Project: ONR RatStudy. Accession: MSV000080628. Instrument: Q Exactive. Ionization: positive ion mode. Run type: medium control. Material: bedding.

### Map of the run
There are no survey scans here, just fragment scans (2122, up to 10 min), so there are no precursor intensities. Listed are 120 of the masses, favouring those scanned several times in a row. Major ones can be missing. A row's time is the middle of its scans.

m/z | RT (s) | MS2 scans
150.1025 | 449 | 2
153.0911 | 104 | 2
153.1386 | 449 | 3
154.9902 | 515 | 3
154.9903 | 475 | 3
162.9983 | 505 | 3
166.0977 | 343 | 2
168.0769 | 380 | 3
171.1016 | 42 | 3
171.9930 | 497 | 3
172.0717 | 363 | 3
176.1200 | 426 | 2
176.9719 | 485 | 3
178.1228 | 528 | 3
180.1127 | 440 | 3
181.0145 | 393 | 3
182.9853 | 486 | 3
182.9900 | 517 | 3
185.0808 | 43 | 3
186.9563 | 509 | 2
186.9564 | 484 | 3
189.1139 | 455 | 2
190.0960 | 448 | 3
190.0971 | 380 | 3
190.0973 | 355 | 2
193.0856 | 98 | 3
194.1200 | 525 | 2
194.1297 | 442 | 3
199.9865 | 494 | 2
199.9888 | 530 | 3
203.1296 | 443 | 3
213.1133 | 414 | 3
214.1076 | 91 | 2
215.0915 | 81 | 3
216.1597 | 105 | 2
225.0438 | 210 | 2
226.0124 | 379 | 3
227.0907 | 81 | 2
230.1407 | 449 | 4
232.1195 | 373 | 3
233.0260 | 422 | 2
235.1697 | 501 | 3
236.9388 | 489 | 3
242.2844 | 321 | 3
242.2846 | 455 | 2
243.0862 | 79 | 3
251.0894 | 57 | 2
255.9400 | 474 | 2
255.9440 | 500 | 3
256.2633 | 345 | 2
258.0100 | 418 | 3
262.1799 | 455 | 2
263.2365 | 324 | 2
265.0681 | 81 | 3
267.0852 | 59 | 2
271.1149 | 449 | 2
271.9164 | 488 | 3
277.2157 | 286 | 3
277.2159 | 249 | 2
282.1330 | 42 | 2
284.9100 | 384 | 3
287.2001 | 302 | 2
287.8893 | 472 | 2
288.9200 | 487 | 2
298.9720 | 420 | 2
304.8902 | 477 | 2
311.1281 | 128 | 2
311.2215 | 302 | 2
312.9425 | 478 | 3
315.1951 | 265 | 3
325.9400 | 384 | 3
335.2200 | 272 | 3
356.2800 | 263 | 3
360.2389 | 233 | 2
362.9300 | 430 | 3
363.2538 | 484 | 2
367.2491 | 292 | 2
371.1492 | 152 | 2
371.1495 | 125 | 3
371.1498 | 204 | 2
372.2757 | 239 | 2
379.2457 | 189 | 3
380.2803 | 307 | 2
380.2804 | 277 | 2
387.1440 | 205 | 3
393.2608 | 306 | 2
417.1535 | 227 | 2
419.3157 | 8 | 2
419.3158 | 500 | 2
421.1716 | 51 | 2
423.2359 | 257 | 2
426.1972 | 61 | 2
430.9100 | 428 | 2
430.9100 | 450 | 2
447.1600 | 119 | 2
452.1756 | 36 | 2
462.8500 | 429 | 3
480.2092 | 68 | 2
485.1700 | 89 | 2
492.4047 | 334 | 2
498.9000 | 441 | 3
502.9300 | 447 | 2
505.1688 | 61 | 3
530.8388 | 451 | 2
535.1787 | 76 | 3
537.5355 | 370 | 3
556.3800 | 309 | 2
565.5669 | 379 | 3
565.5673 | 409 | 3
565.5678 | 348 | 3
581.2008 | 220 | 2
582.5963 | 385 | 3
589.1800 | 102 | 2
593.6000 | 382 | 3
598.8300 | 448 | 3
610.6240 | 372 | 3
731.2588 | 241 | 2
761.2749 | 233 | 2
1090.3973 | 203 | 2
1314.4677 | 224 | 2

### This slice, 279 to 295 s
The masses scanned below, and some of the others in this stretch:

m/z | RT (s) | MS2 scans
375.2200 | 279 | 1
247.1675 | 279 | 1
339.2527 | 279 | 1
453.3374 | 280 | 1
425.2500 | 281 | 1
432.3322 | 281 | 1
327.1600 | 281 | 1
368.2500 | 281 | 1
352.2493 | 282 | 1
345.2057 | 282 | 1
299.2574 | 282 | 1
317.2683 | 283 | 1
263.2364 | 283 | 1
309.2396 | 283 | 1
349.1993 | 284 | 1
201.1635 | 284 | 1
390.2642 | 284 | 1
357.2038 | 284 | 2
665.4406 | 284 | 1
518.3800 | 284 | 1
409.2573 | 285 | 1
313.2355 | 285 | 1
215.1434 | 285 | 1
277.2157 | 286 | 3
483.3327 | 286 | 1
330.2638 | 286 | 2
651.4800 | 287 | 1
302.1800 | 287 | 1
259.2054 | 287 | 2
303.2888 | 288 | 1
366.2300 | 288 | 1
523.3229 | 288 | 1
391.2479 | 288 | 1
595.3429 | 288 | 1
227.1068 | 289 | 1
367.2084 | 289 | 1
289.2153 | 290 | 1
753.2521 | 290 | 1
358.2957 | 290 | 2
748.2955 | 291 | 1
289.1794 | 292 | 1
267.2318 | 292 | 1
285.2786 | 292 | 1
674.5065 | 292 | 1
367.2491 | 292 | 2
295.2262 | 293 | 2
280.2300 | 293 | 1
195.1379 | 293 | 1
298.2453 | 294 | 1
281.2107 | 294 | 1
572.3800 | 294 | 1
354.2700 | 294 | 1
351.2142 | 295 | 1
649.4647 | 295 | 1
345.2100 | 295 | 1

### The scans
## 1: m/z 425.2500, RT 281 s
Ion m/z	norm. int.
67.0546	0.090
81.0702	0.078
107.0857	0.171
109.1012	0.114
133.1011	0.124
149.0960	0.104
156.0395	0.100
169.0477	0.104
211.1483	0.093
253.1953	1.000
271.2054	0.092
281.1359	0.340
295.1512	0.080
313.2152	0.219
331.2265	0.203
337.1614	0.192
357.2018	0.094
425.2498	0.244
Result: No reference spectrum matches. Candidate ion formulas, none certain: C21H38NaO7+, score 0.10. Low-mass fragments fit 133.1011 C10H13+, 109.1012 C8H13+, 107.0857 C8H11+, 81.0702 C6H9+, 67.0546 C5H7+.

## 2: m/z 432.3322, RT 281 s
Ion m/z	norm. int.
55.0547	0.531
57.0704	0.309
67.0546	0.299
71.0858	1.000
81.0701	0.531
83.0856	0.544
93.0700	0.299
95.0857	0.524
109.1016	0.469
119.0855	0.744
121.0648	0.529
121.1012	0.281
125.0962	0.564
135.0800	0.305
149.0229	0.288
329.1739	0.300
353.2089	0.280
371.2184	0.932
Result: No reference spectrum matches. No formula scored well. Low-mass fragments fit 121.1012 C9H13+, 119.0855 C9H11+, 109.1016 C8H13+, 95.0857 C7H11+, 93.0700 C7H9+, 83.0856 C6H11+, 81.0701 C6H9+, 71.0858 C5H11+, 67.0546 C5H7+, 57.0704 C4H9+, 55.0547 C4H7+.

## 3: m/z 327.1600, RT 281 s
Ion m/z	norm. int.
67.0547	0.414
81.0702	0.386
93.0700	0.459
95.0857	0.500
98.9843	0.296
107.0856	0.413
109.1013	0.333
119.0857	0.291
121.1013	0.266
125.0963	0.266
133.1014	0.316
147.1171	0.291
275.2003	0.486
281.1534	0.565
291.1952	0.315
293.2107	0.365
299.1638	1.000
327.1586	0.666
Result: The ion is C20H23O4+. Estimated probability 0.99.
Annotated peaks:
67.0547: C5H7+
81.0702: C6H9+
93.0700: C7H9+
95.0857: C7H11+
107.0856: C8H11+
109.1013: C8H13+
119.0857: C9H11+
121.1013: C9H13+
125.0963: C8H13O+
133.1014: C10H13+
147.1171: C11H15+
281.1534: C19H21O2+
299.1638: C19H23O3+
327.1586: C20H23O4+ precursor

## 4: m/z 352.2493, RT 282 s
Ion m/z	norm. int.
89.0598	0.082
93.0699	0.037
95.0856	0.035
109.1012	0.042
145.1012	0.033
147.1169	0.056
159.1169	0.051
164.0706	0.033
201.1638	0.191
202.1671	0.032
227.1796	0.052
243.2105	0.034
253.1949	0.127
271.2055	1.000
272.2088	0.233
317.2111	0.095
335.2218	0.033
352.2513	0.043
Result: C20H34NO4+; most likely C20H30O4 as [M+NH4]+. No structure assigned. Estimated probability 0.96.
Chance of each structure for C20H30O4 [M+NH4]+:
0.06 CC12CCC3(C1)C(=O)CC1C(C)(C(=O)O)CCCC1(C)C3C(O)C2
0.05 CC12CCOC1C1C(=O)CC3C(C)(C(=O)O)CCCC3(C)C1CC2
0.89 something else
Annotated peaks:
109.1012: C8H13+
147.1169: C11H15+
159.1169: C12H15+
201.1638: C15H21+
227.1796: C17H23+
253.1949: C19H25+
271.2055: C19H27O+
317.2111: C20H29O3+
352.2513: C20H34NO4+ precursor

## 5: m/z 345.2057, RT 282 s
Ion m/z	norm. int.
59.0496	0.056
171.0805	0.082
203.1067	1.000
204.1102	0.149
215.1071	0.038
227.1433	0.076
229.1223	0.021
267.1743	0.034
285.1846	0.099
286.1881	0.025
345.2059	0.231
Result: C21H29O4+; most likely C21H28O4 as [M+H]+. No structure assigned. Estimated probability 0.96.
Chance of each structure for C21H28O4 [M+H]+:
0.38 Methyl 15-hydroxy-7-oxodehydroabietate, COC(=O)C1(C)CCCC2(C)c3ccc(C(C)(C)O)cc3C(=O)CC12
0.27 COC(=O)C1(C)CCCC2(C)c3cc(OC)c(C(C)=O)cc3CCC12
0.05 COC(=O)C1(C)CCCC2(C)c3cc(O)c(C(C)C)cc3C(=O)CC12
0.30 something else
Annotated peaks:
59.0496: C3H7O+
171.0805: C12H11O+
203.1067: C13H15O2+
227.1433: C16H19O+
285.1846: C19H25O2+
345.2059: C21H29O4+ precursor

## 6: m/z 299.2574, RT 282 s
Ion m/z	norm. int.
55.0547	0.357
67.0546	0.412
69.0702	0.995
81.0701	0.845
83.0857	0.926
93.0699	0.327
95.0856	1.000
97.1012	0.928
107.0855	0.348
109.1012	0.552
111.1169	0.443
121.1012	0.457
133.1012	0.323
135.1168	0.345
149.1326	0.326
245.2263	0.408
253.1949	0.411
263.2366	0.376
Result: The ion is C18H35O3+. Estimated probability 1.00.
Annotated peaks:
55.0547: C4H7+
67.0546: C5H7+
69.0702: C5H9+
81.0701: C6H9+
83.0857: C6H11+
93.0699: C7H9+
95.0856: C7H11+
97.1012: C7H13+
107.0855: C8H11+
109.1012: C8H13+
111.1169: C8H15+
121.1012: C9H13+
133.1012: C10H13+
135.1168: C10H15+
149.1326: C11H17+
245.2263: C18H29+
263.2366: C18H31O+

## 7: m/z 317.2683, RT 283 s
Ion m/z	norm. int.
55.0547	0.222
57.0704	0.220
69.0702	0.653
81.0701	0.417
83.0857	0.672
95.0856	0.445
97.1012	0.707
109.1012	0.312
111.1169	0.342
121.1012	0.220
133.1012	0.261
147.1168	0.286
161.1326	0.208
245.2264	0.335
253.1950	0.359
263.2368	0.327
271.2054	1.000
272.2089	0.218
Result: The ion is C18H37O4+. Estimated probability 1.00.
Annotated peaks:
55.0547: C4H7+
57.0704: C4H9+
69.0702: C5H9+
81.0701: C6H9+
83.0857: C6H11+
95.0856: C7H11+
97.1012: C7H13+
109.1012: C8H13+
111.1169: C8H15+
121.1012: C9H13+
133.1012: C10H13+
147.1168: C11H15+
161.1326: C12H17+
245.2264: C18H29+
263.2368: C18H31O+

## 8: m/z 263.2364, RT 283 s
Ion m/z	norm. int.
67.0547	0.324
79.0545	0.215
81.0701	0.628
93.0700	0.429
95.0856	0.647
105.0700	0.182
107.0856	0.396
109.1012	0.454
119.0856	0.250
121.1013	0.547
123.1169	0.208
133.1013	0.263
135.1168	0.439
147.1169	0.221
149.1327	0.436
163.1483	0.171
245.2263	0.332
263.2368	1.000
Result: The ion is C18H31O+. Estimated probability 0.99.
Annotated peaks:
67.0547: C5H7+
79.0545: C6H7+
81.0701: C6H9+
93.0700: C7H9+
95.0856: C7H11+
105.0700: C8H9+
107.0856: C8H11+
109.1012: C8H13+
119.0856: C9H11+
121.1013: C9H13+
123.1169: C9H15+
133.1013: C10H13+
135.1168: C10H15+
147.1169: C11H15+
149.1327: C11H17+
163.1483: C12H19+
245.2263: C18H29+
263.2368: C18H31O+ precursor

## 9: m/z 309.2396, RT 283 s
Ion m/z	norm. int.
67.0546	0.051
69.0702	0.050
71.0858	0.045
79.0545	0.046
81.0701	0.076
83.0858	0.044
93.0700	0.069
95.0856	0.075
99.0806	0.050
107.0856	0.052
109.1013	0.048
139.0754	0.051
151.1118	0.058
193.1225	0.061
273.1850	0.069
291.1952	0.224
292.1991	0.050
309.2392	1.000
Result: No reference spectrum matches. No formula scored well. Low-mass fragments fit 109.1013 C8H13+, 107.0856 C8H11+, 95.0856 C7H11+, 93.0700 C7H9+, 83.0858 C6H11+, 81.0701 C6H9+, 79.0545 C6H7+, 71.0858 C5H11+, 69.0702 C5H9+, 67.0546 C5H7+.

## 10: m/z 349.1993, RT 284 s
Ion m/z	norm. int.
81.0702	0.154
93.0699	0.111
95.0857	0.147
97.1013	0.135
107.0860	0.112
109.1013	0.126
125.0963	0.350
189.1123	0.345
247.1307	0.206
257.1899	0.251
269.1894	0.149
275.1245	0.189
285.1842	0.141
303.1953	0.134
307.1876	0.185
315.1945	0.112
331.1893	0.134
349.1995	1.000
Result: C20H29O5+; most likely C20H28O5 as [M+H]+. No structure assigned. A better scan would help confirm this. Estimated probability 0.79.
Chance of each structure for C20H28O5 [M+H]+:
0.15 Gibberellin A53, C=C1CC23CC1(O)CCC2C1(C)CCCC(C)(C(=O)O)C1C3C(=O)O
0.08 Gibberellin A112, C=C1CC23CC1C(O)CC2C1(C)CCCC(C)(C(=O)O)C1C3C(=O)O
0.05 C=C1CC23CC1CCC2C1(CO)CCCC(C)(C(=O)O)C1C3C(=O)O
0.05 Gibberellin A14, C=C1CC23CC1CCC2C1(C)CCC(O)C(C)(C(=O)O)C1C3C(=O)O
0.03 C=C1CC23CC1CCC2C1(C)CCCC(C)(C(=O)O)C1(O)C3C(=O)O
0.64 something else
Annotated peaks:
81.0702: C6H9+
93.0699: C7H9+
95.0857: C7H11+
97.1013: C7H13+
107.0860: C8H11+
109.1013: C8H13+
125.0963: C8H13O+
189.1123: C9H17O4+
257.1899: C18H25O+
269.1894: C19H25O+
285.1842: C19H25O2+
303.1953: C19H27O3+
331.1893: C20H27O4+
349.1995: C20H29O5+ precursor

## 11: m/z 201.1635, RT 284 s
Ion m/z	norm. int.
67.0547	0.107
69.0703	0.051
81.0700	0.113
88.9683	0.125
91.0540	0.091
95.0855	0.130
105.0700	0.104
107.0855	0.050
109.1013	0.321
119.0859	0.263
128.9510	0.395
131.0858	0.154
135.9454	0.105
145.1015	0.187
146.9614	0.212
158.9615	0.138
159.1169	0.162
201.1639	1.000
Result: The ion is C15H21+. Estimated probability 1.00.
Annotated peaks:
67.0547: C5H7+
69.0703: C5H9+
81.0700: C6H9+
91.0540: C7H7+
95.0855: C7H11+
105.0700: C8H9+
107.0855: C8H11+
109.1013: C8H13+
119.0859: C9H11+
131.0858: C10H11+
145.1015: C11H13+
159.1169: C12H15+
201.1639: C15H21+ precursor

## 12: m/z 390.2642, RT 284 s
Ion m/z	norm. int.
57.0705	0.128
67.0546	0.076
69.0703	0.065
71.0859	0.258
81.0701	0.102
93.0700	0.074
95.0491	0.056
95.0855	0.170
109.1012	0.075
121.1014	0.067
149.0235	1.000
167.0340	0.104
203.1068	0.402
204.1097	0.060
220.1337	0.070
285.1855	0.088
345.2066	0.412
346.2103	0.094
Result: C23H36NO4+; most likely C23H32O4 as [M+NH4]+. No structure assigned. Estimated probability 0.97.
Annotated peaks:
57.0705: C4H9+
67.0546: C5H7+
69.0703: C5H9+
71.0859: C5H11+
81.0701: C6H9+
93.0700: C7H9+
95.0491: C6H7O+
95.0855: C7H11+
109.1012: C8H13+
121.1014: C9H13+
149.0235: C8H5O3+
167.0340: C8H7O4+
203.1068: C13H15O2+
220.1337: C13H18NO2+
285.1855: C19H25O2+
345.2066: C21H29O4+

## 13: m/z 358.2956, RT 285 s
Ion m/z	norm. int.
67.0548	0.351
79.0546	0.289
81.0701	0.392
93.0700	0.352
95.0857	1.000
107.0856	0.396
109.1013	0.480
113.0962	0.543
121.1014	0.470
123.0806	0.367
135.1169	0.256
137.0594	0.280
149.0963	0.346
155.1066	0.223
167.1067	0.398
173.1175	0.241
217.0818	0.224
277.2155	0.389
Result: Tentative composition C20H40NO4+. Estimated probability 0.57.
Annotated peaks:
67.0548: C5H7+
79.0546: C6H7+
81.0701: C6H9+
93.0700: C7H9+
95.0857: C7H11+
107.0856: C8H11+
109.1013: C8H13+
113.0962: C7H13O+
121.1014: C9H13+
123.0806: C8H11O+
135.1169: C10H15+
137.0594: C8H9O2+
149.0963: C10H13O+
155.1066: C9H15O2+
167.1067: C10H15O2+
173.1175: C9H17O3+
277.2155: C18H29O2+

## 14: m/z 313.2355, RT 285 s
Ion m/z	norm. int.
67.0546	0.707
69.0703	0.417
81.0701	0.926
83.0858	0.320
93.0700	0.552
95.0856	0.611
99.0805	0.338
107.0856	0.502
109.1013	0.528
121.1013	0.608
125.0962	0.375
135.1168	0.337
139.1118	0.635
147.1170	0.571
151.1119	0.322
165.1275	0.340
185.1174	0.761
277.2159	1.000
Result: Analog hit: FA 18:3;O | [M+H]+ | delta +18.0106 | +H2O. Ion formula C18H33O4+. Suggests water added: a hydrated form, or a less dehydrated ion of the same compound. The formula is firmer than the structure.
Annotated peaks:
67.0546: C5H7+
69.0703: C5H9+
81.0701: C6H9+
83.0858: C6H11+
93.0700: C7H9+
95.0856: C7H11+
99.0805: C6H11O+
107.0856: C8H11+
109.1013: C8H13+
121.1013: C9H13+
125.0962: C8H13O+
135.1168: C10H15+
139.1118: C9H15O+
147.1170: C11H15+
151.1119: C10H15O+
165.1275: C11H17O+
277.2159: C18H29O2+

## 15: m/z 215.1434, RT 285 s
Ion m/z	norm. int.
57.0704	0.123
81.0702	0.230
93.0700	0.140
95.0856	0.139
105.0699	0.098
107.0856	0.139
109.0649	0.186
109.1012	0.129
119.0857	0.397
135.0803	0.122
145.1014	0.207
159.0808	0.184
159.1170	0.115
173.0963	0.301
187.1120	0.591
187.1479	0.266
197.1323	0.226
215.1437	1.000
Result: The ion is C15H19O+. Estimated probability 1.00.
Annotated peaks:
57.0704: C4H9+
81.0702: C6H9+
93.0700: C7H9+
95.0856: C7H11+
105.0699: C8H9+
107.0856: C8H11+
109.0649: C7H9O+
109.1012: C8H13+
119.0857: C9H11+
135.0803: C9H11O+
145.1014: C11H13+
159.0808: C11H11O+
159.1170: C12H15+
173.0963: C12H13O+
187.1120: C13H15O+
187.1479: C14H19+
197.1323: C15H17+
215.1437: C15H19O+ precursor

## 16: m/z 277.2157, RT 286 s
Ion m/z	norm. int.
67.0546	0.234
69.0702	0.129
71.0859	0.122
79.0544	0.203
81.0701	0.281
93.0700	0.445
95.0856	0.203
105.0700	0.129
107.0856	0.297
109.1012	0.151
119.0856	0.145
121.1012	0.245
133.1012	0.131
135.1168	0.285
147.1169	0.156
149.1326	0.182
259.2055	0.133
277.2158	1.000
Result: The ion is C18H29O2+. Estimated probability 1.00.
Annotated peaks:
67.0546: C5H7+
69.0702: C5H9+
71.0859: C5H11+
79.0544: C6H7+
81.0701: C6H9+
93.0700: C7H9+
95.0856: C7H11+
105.0700: C8H9+
107.0856: C8H11+
109.1012: C8H13+
119.0856: C9H11+
121.1012: C9H13+
133.1012: C10H13+
135.1168: C10H15+
147.1169: C11H15+
149.1326: C11H17+
259.2055: C18H27O+
277.2158: C18H29O2+ precursor

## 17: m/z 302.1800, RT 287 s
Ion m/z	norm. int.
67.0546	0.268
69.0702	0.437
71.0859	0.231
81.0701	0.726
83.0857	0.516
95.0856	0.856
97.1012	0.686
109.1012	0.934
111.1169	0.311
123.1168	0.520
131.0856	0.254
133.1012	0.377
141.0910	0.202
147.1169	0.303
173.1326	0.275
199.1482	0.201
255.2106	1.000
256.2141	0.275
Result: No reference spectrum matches. No formula scored well. Low-mass fragments fit 123.1168 C9H15+, 111.1169 C8H15+, 109.1012 C8H13+, 97.1012 C7H13+, 95.0856 C7H11+, 83.0857 C6H11+, 81.0701 C6H9+, 71.0859 C5H11+, 69.0702 C5H9+, 67.0546 C5H7+.

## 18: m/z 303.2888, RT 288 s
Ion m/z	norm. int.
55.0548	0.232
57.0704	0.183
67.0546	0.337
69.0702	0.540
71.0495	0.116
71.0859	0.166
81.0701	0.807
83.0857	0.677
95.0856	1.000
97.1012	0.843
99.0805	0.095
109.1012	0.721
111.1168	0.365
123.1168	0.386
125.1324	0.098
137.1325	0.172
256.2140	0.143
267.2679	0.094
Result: Level 3: related to the [M+H-H2O]+ ion of 9,10-Dihydroxystearic acid, CCCCCCCCC(O)C(O)CCCCCCCC(=O)O, with +H4 (+4.0313 Da). Ion formula C18H39O3+. Likely change: four more hydrogens. Treat the relationship as a lead only.
Annotated peaks:
55.0548: C4H7+
57.0704: C4H9+
67.0546: C5H7+
69.0702: C5H9+
71.0859: C5H11+
81.0701: C6H9+
83.0857: C6H11+
95.0856: C7H11+
97.1012: C7H13+
109.1012: C8H13+
111.1168: C8H15+
123.1168: C9H15+
137.1325: C10H17+
267.2679: C18H35O+

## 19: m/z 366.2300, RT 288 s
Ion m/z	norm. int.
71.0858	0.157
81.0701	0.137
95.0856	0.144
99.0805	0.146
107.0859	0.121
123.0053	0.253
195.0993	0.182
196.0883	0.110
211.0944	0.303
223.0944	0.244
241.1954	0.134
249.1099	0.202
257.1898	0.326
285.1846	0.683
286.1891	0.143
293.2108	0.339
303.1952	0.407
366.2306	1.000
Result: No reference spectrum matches. No formula scored well. Low-mass fragments fit 107.0859 C8H11+, 95.0856 C7H11+, 81.0701 C6H9+, 71.0858 C5H11+.

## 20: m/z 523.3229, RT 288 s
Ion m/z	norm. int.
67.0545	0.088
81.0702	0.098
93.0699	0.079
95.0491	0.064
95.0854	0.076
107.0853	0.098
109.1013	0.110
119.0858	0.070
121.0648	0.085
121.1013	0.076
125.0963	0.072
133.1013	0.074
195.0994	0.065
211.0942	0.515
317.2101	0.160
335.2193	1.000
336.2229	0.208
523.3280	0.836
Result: C27H48NaO8+; most likely C27H48O8 as [M+Na]+. No structure assigned. Estimated probability 0.75.
Annotated peaks:
67.0545: C5H7+
81.0702: C6H9+
93.0699: C7H9+
95.0491: C6H7O+
95.0854: C7H11+
107.0853: C8H11+
109.1013: C8H13+
119.0858: C9H11+
121.0648: C8H9O+
121.1013: C9H13+
125.0963: C8H13O+
133.1013: C10H13+
195.0994: C9H16NaO3+
211.0942: C9H16NaO4+
317.2101: C18H30NaO3+
335.2193: C18H32NaO4+
523.3280: C27H48NaO8+ precursor

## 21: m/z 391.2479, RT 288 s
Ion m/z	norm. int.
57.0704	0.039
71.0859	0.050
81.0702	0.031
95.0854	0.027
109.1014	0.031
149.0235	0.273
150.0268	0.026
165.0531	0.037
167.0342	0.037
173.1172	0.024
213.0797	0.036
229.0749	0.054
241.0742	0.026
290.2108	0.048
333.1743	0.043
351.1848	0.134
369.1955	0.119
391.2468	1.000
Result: The ion is C23H35O5+.

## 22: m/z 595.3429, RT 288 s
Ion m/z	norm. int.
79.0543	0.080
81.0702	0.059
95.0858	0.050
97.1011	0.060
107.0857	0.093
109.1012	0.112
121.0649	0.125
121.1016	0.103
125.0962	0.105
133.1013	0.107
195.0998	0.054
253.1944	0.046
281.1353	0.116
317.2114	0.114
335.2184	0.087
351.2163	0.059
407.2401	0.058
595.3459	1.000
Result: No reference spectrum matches. Candidate ion formulas, none certain: C30H52NaO10+, score 0.10. Low-mass fragments fit 133.1013 C10H13+, 121.1016 C9H13+, 109.1012 C8H13+, 107.0857 C8H11+, 97.1011 C7H13+, 95.0858 C7H11+, 81.0702 C6H9+, 79.0543 C6H7+.

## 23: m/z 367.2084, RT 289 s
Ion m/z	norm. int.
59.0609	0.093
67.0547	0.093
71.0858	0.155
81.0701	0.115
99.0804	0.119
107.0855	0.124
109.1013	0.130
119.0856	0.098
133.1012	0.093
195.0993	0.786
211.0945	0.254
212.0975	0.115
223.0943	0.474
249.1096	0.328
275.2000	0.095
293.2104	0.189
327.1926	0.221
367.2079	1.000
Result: Tentative composition C18H32NaO6+. Estimated probability 0.77.
Annotated peaks:
67.0547: C5H7+
71.0858: C5H11+
81.0701: C6H9+
99.0804: C6H11O+
107.0855: C8H11+
109.1013: C8H13+
119.0856: C9H11+
133.1012: C10H13+
195.0993: C9H16NaO3+
211.0945: C9H16NaO4+
223.0943: C10H16NaO4+
249.1096: C12H18NaO4+
367.2079: C18H32NaO6+ precursor

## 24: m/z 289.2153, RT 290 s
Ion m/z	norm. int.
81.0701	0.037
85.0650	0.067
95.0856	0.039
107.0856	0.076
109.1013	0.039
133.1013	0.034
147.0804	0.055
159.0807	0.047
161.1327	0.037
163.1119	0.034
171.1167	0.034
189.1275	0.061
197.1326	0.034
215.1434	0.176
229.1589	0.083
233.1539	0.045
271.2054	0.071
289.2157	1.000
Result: The ion is C19H29O2+. Estimated probability 1.00.
Annotated peaks:
81.0701: C6H9+
85.0650: C5H9O+
95.0856: C7H11+
107.0856: C8H11+
109.1013: C8H13+
133.1013: C10H13+
147.0804: C10H11O+
159.0807: C11H11O+
161.1327: C12H17+
163.1119: C11H15O+
171.1167: C13H15+
189.1275: C13H17O+
215.1434: C15H19O+
229.1589: C16H21O+
233.1539: C15H21O2+
271.2054: C19H27O+
289.2157: C19H29O2+ precursor

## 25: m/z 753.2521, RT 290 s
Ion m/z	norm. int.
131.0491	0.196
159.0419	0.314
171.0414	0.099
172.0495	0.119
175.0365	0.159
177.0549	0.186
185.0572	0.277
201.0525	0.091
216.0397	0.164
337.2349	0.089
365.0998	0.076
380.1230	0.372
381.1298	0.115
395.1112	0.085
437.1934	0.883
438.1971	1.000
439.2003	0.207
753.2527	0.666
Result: [M+Na]+ of C40H42O13; a weak lead is Erythro-carolignan E, COc1cc(C=CC(=O)OCCCc2ccc(OC(COC(=O)C=Cc3ccc(O)c(OC)c3)C(O)c3ccc(O)c(OC)c3)c(OC)c2)ccc1O or something close to it. Estimated probability 0.52.
Chance of each structure for C40H42O13 [M+Na]+:
0.32 Erythro-carolignan E, COc1cc(C=CC(=O)OCCCc2ccc(OC(COC(=O)C=Cc3ccc(O)c(OC)c3)C(O)c3ccc(O)c(OC)c3)c(OC)c2)ccc1O
0.04 COc1ccc(C(O)C(COC(=O)C=Cc2ccc(O)c(OC)c2)Oc2ccc(CCCOC(=O)C=Cc3ccc(O)c(OC)c3)cc2OC)cc1O
0.64 something else
Annotated peaks:
131.0491: C9H7O+
159.0419: C8H8NaO2+
171.0414: C9H8NaO2+
172.0495: C9H9NaO2+•
175.0365: C8H8NaO3+
177.0549: C10H9O3+
185.0572: C10H10NaO2+
201.0525: C10H10NaO3+
216.0397: C10H9NaO4+•
365.0998: C19H18NaO6+
380.1230: C20H21NaO6+•
437.1934: C24H30NaO6+
753.2527: C40H42NaO13+ precursor

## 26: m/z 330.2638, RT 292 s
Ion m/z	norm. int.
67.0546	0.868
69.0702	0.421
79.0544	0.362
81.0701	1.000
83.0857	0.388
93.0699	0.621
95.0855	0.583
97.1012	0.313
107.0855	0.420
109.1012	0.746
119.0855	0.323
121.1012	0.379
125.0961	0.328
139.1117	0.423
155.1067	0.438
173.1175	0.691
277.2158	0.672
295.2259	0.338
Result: C18H36NO4+; most likely C18H32O4 as [M+NH4]+. No structure assigned. Estimated probability 0.99.
Annotated peaks:
67.0546: C5H7+
69.0702: C5H9+
79.0544: C6H7+
81.0701: C6H9+
83.0857: C6H11+
93.0699: C7H9+
95.0855: C7H11+
97.1012: C7H13+
107.0855: C8H11+
109.1012: C8H13+
119.0855: C9H11+
121.1012: C9H13+
125.0961: C8H13O+
139.1117: C9H15O+
155.1067: C9H15O2+
173.1175: C9H17O3+
277.2158: C18H29O2+
295.2259: C18H31O3+

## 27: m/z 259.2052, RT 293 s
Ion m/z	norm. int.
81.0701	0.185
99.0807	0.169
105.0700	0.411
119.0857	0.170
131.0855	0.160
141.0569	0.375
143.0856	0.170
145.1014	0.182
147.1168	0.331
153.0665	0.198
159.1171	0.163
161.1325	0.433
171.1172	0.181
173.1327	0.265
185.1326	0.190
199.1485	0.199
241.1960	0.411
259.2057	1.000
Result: The ion is C18H27O+. Estimated probability 1.00. Class: Fatty Acyls.
Annotated peaks:
81.0701: C6H9+
99.0807: C6H11O+
105.0700: C8H9+
119.0857: C9H11+
131.0855: C10H11+
143.0856: C11H11+
145.1014: C11H13+
147.1168: C11H15+
159.1171: C12H15+
161.1325: C12H17+
171.1172: C13H15+
173.1327: C13H17+
185.1326: C14H17+
199.1485: C15H19+
241.1960: C18H25+
259.2057: C18H27O+ precursor

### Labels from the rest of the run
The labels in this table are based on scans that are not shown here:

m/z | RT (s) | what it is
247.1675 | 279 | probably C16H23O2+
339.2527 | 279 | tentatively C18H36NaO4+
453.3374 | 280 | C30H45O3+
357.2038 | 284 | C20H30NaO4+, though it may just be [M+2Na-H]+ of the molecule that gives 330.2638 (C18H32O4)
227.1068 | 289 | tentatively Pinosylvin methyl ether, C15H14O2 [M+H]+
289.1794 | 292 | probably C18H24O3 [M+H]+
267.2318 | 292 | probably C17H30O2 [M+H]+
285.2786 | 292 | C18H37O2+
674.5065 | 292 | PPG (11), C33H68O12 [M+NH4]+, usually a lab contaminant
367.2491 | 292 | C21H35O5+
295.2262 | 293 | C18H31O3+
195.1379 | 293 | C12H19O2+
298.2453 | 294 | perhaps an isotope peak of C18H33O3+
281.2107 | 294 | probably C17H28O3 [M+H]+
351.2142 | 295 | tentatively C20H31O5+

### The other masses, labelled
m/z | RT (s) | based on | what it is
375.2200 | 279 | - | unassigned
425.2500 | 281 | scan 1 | unassigned
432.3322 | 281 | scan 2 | unassigned
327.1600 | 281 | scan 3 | C20H23O4+
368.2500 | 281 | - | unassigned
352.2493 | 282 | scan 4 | probably C20H30O4 [M+NH4]+
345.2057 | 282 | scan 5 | probably C21H28O4 [M+H]+
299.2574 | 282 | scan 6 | C18H35O3+
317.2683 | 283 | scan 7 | C18H37O4+
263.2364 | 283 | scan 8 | C18H31O+
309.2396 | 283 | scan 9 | unassigned
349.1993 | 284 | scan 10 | probably C20H28O5 [M+H]+
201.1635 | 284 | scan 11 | C15H21+
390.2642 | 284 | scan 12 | probably C23H32O4 [M+NH4]+
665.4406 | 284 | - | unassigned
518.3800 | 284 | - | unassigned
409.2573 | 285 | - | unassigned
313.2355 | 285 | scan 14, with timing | probably [M+H]+ of the molecule that gives 330.2638 (C18H32O4)
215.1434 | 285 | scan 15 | C15H19O+
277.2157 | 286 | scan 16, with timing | probably [M+H-2H2O]+ of the molecule that gives 330.2638 (C18H32O4)
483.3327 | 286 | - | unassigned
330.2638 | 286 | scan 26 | probably C18H32O4 [M+NH4]+
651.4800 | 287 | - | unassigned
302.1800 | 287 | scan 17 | unassigned
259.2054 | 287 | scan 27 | C18H27O+
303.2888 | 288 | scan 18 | C18H39O3+
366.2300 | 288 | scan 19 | unassigned
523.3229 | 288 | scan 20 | probably C27H48O8 [M+Na]+
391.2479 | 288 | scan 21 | probably C23H35O5+
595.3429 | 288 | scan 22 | unassigned
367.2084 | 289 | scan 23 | tentatively C18H32NaO6+
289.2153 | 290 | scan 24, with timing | C19H29O2+, though it may just be [M+Na]+ of the molecule that gives 267.2318 (C17H30O2)
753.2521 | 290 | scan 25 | tentatively Erythro-carolignan E or an isomer, C40H42O13 [M+Na]+
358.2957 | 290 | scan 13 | tentatively C20H40NO4+
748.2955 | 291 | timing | probably [M+NH4]+ of the molecule that gives 753.2521 (tentatively Erythro-carolignan E or an isomer)
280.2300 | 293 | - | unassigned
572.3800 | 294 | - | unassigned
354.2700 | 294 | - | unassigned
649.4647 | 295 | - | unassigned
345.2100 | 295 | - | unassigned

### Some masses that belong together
- At 286 s, 3 masses probably come from one molecule, C18H32O4: 330.2638 [M+NH4]+, 313.2355 [M+H]+ and 277.2157 [M+H-2H2O]+.
- At 290 s, 2 masses probably come from one molecule, tentatively Erythro-carolignan E or an isomer (C40H42O13): 753.2521 [M+Na]+ and 748.2955 [M+NH4]+.